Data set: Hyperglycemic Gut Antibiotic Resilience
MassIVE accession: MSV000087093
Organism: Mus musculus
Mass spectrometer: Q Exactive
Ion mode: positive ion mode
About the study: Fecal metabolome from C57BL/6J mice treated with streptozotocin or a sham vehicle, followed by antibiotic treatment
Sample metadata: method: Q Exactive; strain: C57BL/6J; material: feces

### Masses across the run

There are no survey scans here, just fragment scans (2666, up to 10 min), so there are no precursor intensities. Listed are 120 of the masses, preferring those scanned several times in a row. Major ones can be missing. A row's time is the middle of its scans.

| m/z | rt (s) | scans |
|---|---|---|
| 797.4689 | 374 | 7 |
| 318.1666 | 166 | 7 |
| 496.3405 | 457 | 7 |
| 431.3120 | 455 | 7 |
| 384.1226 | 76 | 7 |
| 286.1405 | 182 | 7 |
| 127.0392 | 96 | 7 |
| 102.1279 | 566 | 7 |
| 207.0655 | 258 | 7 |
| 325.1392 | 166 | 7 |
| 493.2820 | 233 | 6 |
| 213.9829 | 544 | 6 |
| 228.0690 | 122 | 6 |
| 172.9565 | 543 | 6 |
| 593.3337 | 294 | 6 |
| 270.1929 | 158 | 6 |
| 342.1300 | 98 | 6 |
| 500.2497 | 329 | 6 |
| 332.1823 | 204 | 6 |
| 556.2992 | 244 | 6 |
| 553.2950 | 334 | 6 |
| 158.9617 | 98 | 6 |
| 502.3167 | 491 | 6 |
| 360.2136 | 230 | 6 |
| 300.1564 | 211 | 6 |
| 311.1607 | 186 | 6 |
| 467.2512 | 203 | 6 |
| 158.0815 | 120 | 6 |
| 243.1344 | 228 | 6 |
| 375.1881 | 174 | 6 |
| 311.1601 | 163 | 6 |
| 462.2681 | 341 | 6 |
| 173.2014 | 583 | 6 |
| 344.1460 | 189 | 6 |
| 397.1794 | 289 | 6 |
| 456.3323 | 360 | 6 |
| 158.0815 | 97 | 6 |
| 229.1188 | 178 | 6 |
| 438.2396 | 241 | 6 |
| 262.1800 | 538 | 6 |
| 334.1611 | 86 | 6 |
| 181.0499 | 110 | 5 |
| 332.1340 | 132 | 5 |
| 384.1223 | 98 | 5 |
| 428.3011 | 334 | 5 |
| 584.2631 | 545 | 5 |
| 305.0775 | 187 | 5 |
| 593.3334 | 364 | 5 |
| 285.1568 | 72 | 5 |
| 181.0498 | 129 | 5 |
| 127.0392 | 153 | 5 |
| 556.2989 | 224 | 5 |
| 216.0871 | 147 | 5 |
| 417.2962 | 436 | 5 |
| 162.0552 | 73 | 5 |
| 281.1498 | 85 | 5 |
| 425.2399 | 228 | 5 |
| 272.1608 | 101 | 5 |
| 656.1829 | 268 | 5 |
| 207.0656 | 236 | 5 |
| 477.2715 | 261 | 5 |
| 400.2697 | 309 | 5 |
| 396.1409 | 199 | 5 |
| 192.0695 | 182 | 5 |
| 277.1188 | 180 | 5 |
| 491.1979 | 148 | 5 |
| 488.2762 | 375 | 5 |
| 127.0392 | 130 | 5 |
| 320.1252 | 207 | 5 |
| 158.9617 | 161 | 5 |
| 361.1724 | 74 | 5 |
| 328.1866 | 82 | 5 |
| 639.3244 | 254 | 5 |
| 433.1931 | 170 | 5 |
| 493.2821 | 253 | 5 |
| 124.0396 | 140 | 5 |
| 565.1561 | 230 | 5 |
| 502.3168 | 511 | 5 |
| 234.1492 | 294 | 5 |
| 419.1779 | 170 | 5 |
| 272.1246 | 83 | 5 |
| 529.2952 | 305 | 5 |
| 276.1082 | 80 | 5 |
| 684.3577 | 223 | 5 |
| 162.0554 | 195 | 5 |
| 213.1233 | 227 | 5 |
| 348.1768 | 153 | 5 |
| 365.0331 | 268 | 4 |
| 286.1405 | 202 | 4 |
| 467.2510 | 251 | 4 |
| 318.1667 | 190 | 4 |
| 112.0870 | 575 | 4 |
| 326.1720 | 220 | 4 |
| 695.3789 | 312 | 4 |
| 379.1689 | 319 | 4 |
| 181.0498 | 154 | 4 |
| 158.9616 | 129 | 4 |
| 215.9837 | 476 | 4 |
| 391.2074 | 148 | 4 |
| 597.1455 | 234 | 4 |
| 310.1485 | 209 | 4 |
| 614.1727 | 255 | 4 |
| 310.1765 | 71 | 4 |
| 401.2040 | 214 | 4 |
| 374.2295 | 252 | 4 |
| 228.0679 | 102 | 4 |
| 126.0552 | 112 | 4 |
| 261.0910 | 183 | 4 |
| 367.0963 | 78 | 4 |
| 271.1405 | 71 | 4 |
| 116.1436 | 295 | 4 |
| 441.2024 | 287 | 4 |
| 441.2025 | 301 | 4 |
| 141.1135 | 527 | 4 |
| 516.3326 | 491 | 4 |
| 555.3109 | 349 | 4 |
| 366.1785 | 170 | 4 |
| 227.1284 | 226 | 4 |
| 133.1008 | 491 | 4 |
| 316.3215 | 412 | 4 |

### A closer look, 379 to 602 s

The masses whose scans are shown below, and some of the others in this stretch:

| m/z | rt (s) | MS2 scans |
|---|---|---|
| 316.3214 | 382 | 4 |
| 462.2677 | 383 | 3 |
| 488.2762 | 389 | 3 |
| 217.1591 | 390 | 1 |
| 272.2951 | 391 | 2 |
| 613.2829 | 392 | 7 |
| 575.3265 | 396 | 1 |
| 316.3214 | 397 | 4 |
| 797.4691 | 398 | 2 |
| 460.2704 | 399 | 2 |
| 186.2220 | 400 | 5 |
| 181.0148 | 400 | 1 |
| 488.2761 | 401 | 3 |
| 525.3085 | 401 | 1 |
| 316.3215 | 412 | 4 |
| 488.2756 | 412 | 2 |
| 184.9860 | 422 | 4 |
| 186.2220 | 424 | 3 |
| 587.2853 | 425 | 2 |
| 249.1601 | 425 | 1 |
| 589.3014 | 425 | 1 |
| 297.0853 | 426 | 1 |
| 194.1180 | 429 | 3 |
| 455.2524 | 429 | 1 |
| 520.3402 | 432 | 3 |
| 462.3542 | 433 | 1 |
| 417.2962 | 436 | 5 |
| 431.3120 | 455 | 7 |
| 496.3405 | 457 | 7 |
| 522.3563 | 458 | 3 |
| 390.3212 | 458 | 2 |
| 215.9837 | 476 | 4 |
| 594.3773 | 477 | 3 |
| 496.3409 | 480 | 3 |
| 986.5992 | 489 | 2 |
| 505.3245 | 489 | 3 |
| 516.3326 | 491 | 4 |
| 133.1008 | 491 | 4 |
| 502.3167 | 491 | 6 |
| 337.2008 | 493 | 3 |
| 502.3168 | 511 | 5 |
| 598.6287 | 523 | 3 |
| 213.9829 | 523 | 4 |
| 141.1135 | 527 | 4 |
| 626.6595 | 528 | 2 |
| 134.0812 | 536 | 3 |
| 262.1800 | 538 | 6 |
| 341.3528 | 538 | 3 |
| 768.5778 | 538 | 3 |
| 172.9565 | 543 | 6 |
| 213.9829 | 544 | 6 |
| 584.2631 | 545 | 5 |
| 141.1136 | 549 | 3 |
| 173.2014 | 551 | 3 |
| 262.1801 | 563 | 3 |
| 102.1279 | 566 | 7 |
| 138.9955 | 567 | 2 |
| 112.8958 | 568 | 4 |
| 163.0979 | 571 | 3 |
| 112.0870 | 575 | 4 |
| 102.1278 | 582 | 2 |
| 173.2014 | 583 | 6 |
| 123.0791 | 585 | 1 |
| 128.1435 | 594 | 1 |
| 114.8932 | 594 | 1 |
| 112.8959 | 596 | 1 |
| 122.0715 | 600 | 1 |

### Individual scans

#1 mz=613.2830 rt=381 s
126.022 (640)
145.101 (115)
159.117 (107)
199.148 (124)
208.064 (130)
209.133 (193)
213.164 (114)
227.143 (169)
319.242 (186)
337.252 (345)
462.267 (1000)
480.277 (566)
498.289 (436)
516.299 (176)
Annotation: The ion is C26H49N2O10S2+. Confidence 0.97. Class: Steroids and steroid derivatives.
Assigned peaks:
- 126.022: C2H8NO3S+
- 145.101: C11H13+
- 159.117: C12H15+
- 199.148: C15H19+
- 208.064: C7H14NO4S+
- 213.164: C16H21+
- 227.143: C16H19O+
- 516.299: C26H46NO7S+ (H3NO3S lost)

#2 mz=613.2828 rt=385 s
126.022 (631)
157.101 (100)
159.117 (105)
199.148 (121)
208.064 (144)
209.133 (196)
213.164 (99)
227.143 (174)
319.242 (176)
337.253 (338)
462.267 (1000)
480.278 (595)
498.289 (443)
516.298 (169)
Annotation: The ion is C26H49N2O10S2+. Confidence 0.97. Class: Steroids and steroid derivatives.
Assigned peaks:
- 126.022: C2H8NO3S+
- 157.101: C12H13+
- 159.117: C12H15+
- 199.148: C15H19+
- 208.064: C7H14NO4S+
- 213.164: C16H21+
- 227.143: C16H19O+
- 516.298: C26H46NO7S+ (H3NO3S lost)

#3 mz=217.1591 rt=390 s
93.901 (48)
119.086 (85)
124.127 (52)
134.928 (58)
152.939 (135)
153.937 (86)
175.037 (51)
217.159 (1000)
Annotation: Ion formula probably C15H21O+.

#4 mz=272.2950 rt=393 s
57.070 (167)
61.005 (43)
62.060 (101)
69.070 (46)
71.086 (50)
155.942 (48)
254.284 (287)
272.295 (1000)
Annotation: Tentatively the lipid SPB 17:0;O (C17H37NO, [M+H]+). Confidence 0.73.
Assigned peaks:
- 57.070: C4H9+
- 62.060: C2H8NO+
- 69.070: C5H9+
- 71.086: C5H11+
- 254.284: C17H36N+ (H2O lost)
- 272.295: C17H38NO+ precursor

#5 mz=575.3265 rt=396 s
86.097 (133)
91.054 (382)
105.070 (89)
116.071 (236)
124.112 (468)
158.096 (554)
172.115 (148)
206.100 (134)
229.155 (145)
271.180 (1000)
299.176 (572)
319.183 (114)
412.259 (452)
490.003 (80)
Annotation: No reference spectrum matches. Formula candidates: C30H47N4O5S+ 0.14. By mass alone: 158.096 C11H12N+, 124.112 C8H14N+, 116.071 C5H10NO2+, 105.070 C8H9+, 91.054 C7H7+, 86.097 C5H12N+. Possible markers: 91.054 (benzyl or tropylium).

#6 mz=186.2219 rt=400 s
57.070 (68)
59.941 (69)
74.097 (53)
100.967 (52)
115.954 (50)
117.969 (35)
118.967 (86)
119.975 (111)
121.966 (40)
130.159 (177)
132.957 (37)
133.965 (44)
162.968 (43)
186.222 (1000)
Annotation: The ion is C12H28N+.

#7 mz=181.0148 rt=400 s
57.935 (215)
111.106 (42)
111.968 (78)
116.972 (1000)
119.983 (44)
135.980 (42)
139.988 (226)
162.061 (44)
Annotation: Reads as inorganic or metal-containing ion. Confidence 0.80.

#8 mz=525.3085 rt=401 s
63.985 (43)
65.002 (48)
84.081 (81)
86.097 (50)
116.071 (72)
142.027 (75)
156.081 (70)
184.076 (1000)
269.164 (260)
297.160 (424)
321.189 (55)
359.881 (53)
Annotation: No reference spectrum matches. No confident formula. By mass alone: 156.081 C11H10N+, 116.071 C5H10NO2+, 84.081 C5H10N+.

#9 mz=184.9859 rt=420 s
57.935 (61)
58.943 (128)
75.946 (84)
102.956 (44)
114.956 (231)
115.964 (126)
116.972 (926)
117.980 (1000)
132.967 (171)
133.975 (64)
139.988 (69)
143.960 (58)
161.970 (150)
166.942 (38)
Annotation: Reads as inorganic or metal-containing ion. Confidence 0.80.

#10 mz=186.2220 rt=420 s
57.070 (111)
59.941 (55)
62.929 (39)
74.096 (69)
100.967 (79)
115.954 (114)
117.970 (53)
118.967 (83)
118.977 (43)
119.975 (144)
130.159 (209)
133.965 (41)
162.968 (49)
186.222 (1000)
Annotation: The ion is C12H28N+.

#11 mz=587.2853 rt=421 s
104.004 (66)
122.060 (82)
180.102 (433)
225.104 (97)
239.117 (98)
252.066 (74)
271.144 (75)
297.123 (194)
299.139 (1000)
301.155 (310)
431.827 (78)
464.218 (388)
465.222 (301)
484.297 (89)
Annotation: Ion C33H39N4O6+, likely [M+H]+ of C33H38N4O6; structure open. Confidence 0.80. Class: Tetrapyrroles and derivatives.
Structure candidates for C33H38N4O6 [M+H]+, most likely first:
- C=CC1=C(C)C(=Cc2[nH]c(Cc3[nH]c(CC4NC(=O)C(C)=C4C=C)c(C)c3CCC(=O)O)c(CCC(=O)O)c2C)NC1=O (46%)
- C=CC1=C(C)C(=Cc2[nH]c(Cc3[nH]c(CC4NC(=O)C(C)=C4C=C)c(C)c3CCOC=O)c(CCC(=O)O)c2C)NC1=O (4%)
- C=CC1=C(C)C(Cc2[nH]c(C3CC(=O)c4c3[nH]c(Cc3[nH]c(C=O)c(C)c3CCO)c4C)c(CCC(=O)O)c2C)NC1=O (3%)
- not listed (47%)
Assigned peaks:
- 122.060: C7H8NO+
- 180.102: C10H14NO2+
- 239.117: C15H15N2O+
- 252.066: C15H10NO3+
- 271.144: C16H19N2O2+
- 297.123: C17H17N2O3+
- 299.139: C17H19N2O3+
- 301.155: C17H21N2O3+
- 464.218: C26H30N3O5+ (C7H9NO lost)
- 484.297: C31H38N3O2+ (C2HNO4 lost)

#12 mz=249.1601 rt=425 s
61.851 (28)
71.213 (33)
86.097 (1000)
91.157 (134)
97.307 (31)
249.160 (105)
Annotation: Ion formula probably C14H21N2O2+. This scan alone may not settle the call. Confidence 0.70.
Structure candidates for C14H20N2O2 [M+H]+, most likely first:
- N-(4-acetylphenyl)-2-(diethylamino)acetamide, CCN(CC)CC(=O)Nc1ccc(C(C)=O)cc1 (10%)
- not listed (90%)
Assigned peaks:
- 86.097: C5H12N+ (C9H9NO2 lost)
- 249.160: C14H21N2O2+ precursor

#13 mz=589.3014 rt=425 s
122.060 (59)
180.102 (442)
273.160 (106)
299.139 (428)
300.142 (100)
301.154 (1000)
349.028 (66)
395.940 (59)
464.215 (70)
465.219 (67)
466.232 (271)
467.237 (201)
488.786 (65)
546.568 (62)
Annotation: Ion C33H41N4O6+, likely [M+H]+ of C33H40N4O6; structure open. Confidence 0.92. Class: Tetrapyrroles and derivatives.
Assigned peaks:
- 122.060: C7H8NO+
- 180.102: C10H14NO2+
- 273.160: C16H21N2O2+
- 299.139: C17H19N2O3+
- 301.154: C17H21N2O3+
- 465.219: C30H29N2O3+
- 466.232: C26H32N3O5+ (C7H9NO lost)

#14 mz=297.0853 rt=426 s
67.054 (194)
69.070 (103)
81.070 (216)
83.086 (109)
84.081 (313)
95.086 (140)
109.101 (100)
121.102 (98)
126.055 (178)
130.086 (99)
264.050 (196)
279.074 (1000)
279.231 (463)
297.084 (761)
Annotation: Tentatively Flunixin, Cc1c(Nc2ncccc2C(=O)O)cccc1C(F)(F)F (C14H11F3N2O2, [M+H]+). Confidence 0.58. Class: Benzene and substituted derivatives.
Structure candidates for C14H11F3N2O2 [M+H]+, most likely first:
- Flunixin, Cc1c(Nc2ncccc2C(=O)O)cccc1C(F)(F)F (58%)
- Cc1ccc(C(F)(F)F)cc1Nc1ncccc1C(=O)O (4%)
- not listed (38%)
Assigned peaks:
- 67.054: C5H7+
- 69.070: C5H9+
- 81.070: C6H9+
- 83.086: C6H11+
- 84.081: C5H10N+
- 95.086: C7H11+
- 126.055: C6H8NO2+ (C8H4F3N lost)
- 264.050: C13H7F3N2O+•
- 279.074: C14H10F3N2O+ (H2O lost)
- 297.084: C14H12F3N2O2+ precursor

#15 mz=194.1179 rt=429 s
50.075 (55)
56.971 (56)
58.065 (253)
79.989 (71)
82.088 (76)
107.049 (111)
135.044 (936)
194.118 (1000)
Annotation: Tentatively (4-carboxyphenyl)methyl-trimethylazanium, C[N+](C)(C)Cc1ccc(C(=O)O)cc1 (C11H16NO2, [M]+). Confidence 0.57.
Structure candidates for C11H16NO2 [M]+, most likely first:
- (4-carboxyphenyl)methyl-trimethylazanium, C[N+](C)(C)Cc1ccc(C(=O)O)cc1 (57%)
- (3-carboxyphenyl)methyl-trimethylazanium, C[N+](C)(C)Cc1cccc(C(=O)O)c1 (6%)
- not listed (37%)
Assigned peaks:
- 58.065: C3H8N+ (C8H8O2 lost)
- 107.049: C7H7O+ (C4H9NO lost)
- 135.044: C8H7O2+ (C3H9N lost)
- 194.118: C11H16NO2+ precursor

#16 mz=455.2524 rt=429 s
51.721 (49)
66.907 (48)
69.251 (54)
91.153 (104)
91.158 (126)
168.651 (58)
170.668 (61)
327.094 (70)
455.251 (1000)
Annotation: The ion is C21H40KN2O6+. Another ion of the same compound would help confirm this.

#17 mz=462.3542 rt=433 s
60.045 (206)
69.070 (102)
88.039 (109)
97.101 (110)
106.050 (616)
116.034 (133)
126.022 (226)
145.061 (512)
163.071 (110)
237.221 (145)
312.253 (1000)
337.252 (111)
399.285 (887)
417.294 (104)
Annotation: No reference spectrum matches. Formula candidates: C23H48N3O6+ 0.17. By mass alone: 145.061 C5H9N2O3+, 116.034 C4H6NO3+, 106.050 C3H8NO3+, 97.101 C7H13+, 88.039 C3H6NO2+, 69.070 C5H9+, 60.045 C2H6NO+.

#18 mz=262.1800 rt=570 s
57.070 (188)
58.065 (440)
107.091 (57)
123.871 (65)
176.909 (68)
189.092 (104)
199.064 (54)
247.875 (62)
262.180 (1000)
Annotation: Ion formula probably C16H24NO2+. Confidence 0.72.
Assigned peaks:
- 57.070: C4H9+
- 58.065: C3H8N+
- 189.092: C12H13O2+ (C4H11N lost)
- 262.180: C16H24NO2+ precursor

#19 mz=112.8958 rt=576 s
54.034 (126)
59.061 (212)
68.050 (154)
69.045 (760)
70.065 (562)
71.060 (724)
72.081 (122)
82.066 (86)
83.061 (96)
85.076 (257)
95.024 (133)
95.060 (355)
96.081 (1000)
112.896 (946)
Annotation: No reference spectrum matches. No confident formula.

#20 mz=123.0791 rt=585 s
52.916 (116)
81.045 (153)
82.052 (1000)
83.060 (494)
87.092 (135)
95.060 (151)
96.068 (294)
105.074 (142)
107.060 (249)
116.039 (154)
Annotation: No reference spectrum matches. No confident formula. Losses from the precursor: HCN to 96.068. By mass alone: 107.060 C6H7N2+, 95.060 C5H7N2+, 83.060 C4H7N2+, 81.045 C4H5N2+.

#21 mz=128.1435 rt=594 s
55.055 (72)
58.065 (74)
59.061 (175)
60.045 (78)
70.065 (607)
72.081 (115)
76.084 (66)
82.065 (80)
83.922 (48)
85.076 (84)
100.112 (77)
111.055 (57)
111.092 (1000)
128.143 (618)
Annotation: Ion C8H18N+, likely [M+H]+ of C8H17N; structure open.

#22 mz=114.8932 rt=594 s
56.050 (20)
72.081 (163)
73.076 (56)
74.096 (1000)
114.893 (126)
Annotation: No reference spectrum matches. No confident formula.

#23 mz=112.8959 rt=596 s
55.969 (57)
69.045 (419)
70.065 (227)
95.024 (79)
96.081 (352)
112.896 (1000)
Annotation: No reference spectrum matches. No confident formula.

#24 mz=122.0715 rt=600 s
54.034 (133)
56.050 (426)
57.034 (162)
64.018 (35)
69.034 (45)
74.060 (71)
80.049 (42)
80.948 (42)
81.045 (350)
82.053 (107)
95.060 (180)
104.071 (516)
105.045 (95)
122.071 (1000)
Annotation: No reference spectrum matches. No confident formula. Losses from the precursor: NH3 to 105.045, HCN to 95.060. By mass alone: 105.045 C6H5N2+, 95.060 C5H7N2+, 81.045 C4H5N2+, 80.049 C5H6N+, 69.034 C4H5O+, 64.018 C4H2N+, 57.034 C3H5O+, 54.034 C3H4N+.

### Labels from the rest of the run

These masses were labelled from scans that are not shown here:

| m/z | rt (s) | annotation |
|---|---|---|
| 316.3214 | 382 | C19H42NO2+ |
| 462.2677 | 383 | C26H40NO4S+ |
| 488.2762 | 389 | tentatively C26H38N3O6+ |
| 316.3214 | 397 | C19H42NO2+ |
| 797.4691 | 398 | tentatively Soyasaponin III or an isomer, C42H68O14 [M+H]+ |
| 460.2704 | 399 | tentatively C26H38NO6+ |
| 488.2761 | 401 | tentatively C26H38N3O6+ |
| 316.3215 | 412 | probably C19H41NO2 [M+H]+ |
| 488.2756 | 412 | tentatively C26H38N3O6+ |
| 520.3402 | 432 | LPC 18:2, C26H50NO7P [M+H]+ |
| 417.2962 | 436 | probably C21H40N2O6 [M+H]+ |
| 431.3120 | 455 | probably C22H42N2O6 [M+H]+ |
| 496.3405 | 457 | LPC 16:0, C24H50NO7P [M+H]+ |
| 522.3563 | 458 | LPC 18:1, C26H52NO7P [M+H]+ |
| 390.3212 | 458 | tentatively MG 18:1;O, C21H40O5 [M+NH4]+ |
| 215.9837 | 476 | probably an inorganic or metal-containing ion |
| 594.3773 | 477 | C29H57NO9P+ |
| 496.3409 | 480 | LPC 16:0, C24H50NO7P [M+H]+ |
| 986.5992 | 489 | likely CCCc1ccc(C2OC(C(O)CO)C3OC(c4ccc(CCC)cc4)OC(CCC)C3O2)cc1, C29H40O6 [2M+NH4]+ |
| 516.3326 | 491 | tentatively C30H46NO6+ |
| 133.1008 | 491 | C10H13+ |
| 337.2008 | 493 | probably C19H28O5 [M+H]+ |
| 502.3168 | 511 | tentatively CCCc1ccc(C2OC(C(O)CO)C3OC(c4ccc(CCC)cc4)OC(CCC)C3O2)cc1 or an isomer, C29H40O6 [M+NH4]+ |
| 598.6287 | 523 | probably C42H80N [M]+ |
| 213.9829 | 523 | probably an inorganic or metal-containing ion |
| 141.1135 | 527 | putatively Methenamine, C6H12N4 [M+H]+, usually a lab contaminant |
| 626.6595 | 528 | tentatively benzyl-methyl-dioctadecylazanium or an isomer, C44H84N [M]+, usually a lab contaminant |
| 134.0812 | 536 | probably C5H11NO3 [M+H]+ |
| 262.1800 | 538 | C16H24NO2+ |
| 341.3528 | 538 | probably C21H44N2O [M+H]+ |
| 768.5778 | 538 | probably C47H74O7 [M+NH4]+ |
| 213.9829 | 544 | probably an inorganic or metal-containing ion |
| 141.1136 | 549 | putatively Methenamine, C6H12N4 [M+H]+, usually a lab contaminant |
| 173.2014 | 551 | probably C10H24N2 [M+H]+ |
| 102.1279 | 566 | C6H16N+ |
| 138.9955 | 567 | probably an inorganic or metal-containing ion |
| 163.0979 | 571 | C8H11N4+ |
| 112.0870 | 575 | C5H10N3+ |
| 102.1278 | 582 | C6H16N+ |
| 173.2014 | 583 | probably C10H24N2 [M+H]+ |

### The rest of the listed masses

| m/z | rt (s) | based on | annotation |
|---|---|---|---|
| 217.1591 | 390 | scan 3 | tentatively C15H21O+ |
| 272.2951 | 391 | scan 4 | tentatively SPB 17:0;O, C17H37NO [M+H]+ |
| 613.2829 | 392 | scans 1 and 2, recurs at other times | C26H49N2O10S2+ (perhaps background, or a peak's tail) |
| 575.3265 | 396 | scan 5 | unassigned |
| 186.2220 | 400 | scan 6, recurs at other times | probably C12H28N+ (perhaps background, or a peak's tail) |
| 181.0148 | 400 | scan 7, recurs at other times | probably an inorganic or metal-containing ion (perhaps background, or a peak's tail) |
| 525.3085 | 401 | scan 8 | unassigned |
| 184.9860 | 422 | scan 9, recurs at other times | probably an inorganic or metal-containing ion (perhaps background, or a peak's tail) |
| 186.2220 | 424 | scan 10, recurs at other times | probably C12H28N+ (perhaps background, or a peak's tail) |
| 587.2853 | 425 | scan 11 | probably C33H38N4O6 [M+H]+ |
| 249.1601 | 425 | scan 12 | tentatively C14H21N2O2+ |
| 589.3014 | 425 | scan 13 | probably C33H40N4O6 [M+H]+ |
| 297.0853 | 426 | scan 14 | tentatively Flunixin, C14H11F3N2O2 [M+H]+ |
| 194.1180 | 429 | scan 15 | tentatively (4-carboxyphenyl)methyl-trimethylazanium, C11H16NO2 [M]+, usually a lab contaminant |
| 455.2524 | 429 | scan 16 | probably C21H40KN2O6+ |
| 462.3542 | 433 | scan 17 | unassigned |
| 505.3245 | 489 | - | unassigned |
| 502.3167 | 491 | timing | probably [M+NH4]+ of the molecule that gives 986.5992 (C29H40O6) |
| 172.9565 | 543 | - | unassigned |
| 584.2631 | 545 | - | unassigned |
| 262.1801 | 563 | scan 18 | tentatively C16H24NO2+ |
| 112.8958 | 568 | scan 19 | unassigned |
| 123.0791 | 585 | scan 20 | unassigned |
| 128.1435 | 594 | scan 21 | probably C8H17N [M+H]+ |
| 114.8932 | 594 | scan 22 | unassigned |
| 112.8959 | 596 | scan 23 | unassigned |
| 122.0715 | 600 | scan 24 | unassigned |

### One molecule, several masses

- At 489 s, 2 masses probably come from one molecule, likely CCCc1ccc(C2OC(C(O)CO)C3OC(c4ccc(CCC)cc4)OC(CCC)C3O2)cc1 (C29H40O6): 986.5992 [2M+NH4]+ and 502.3167 [M+NH4]+.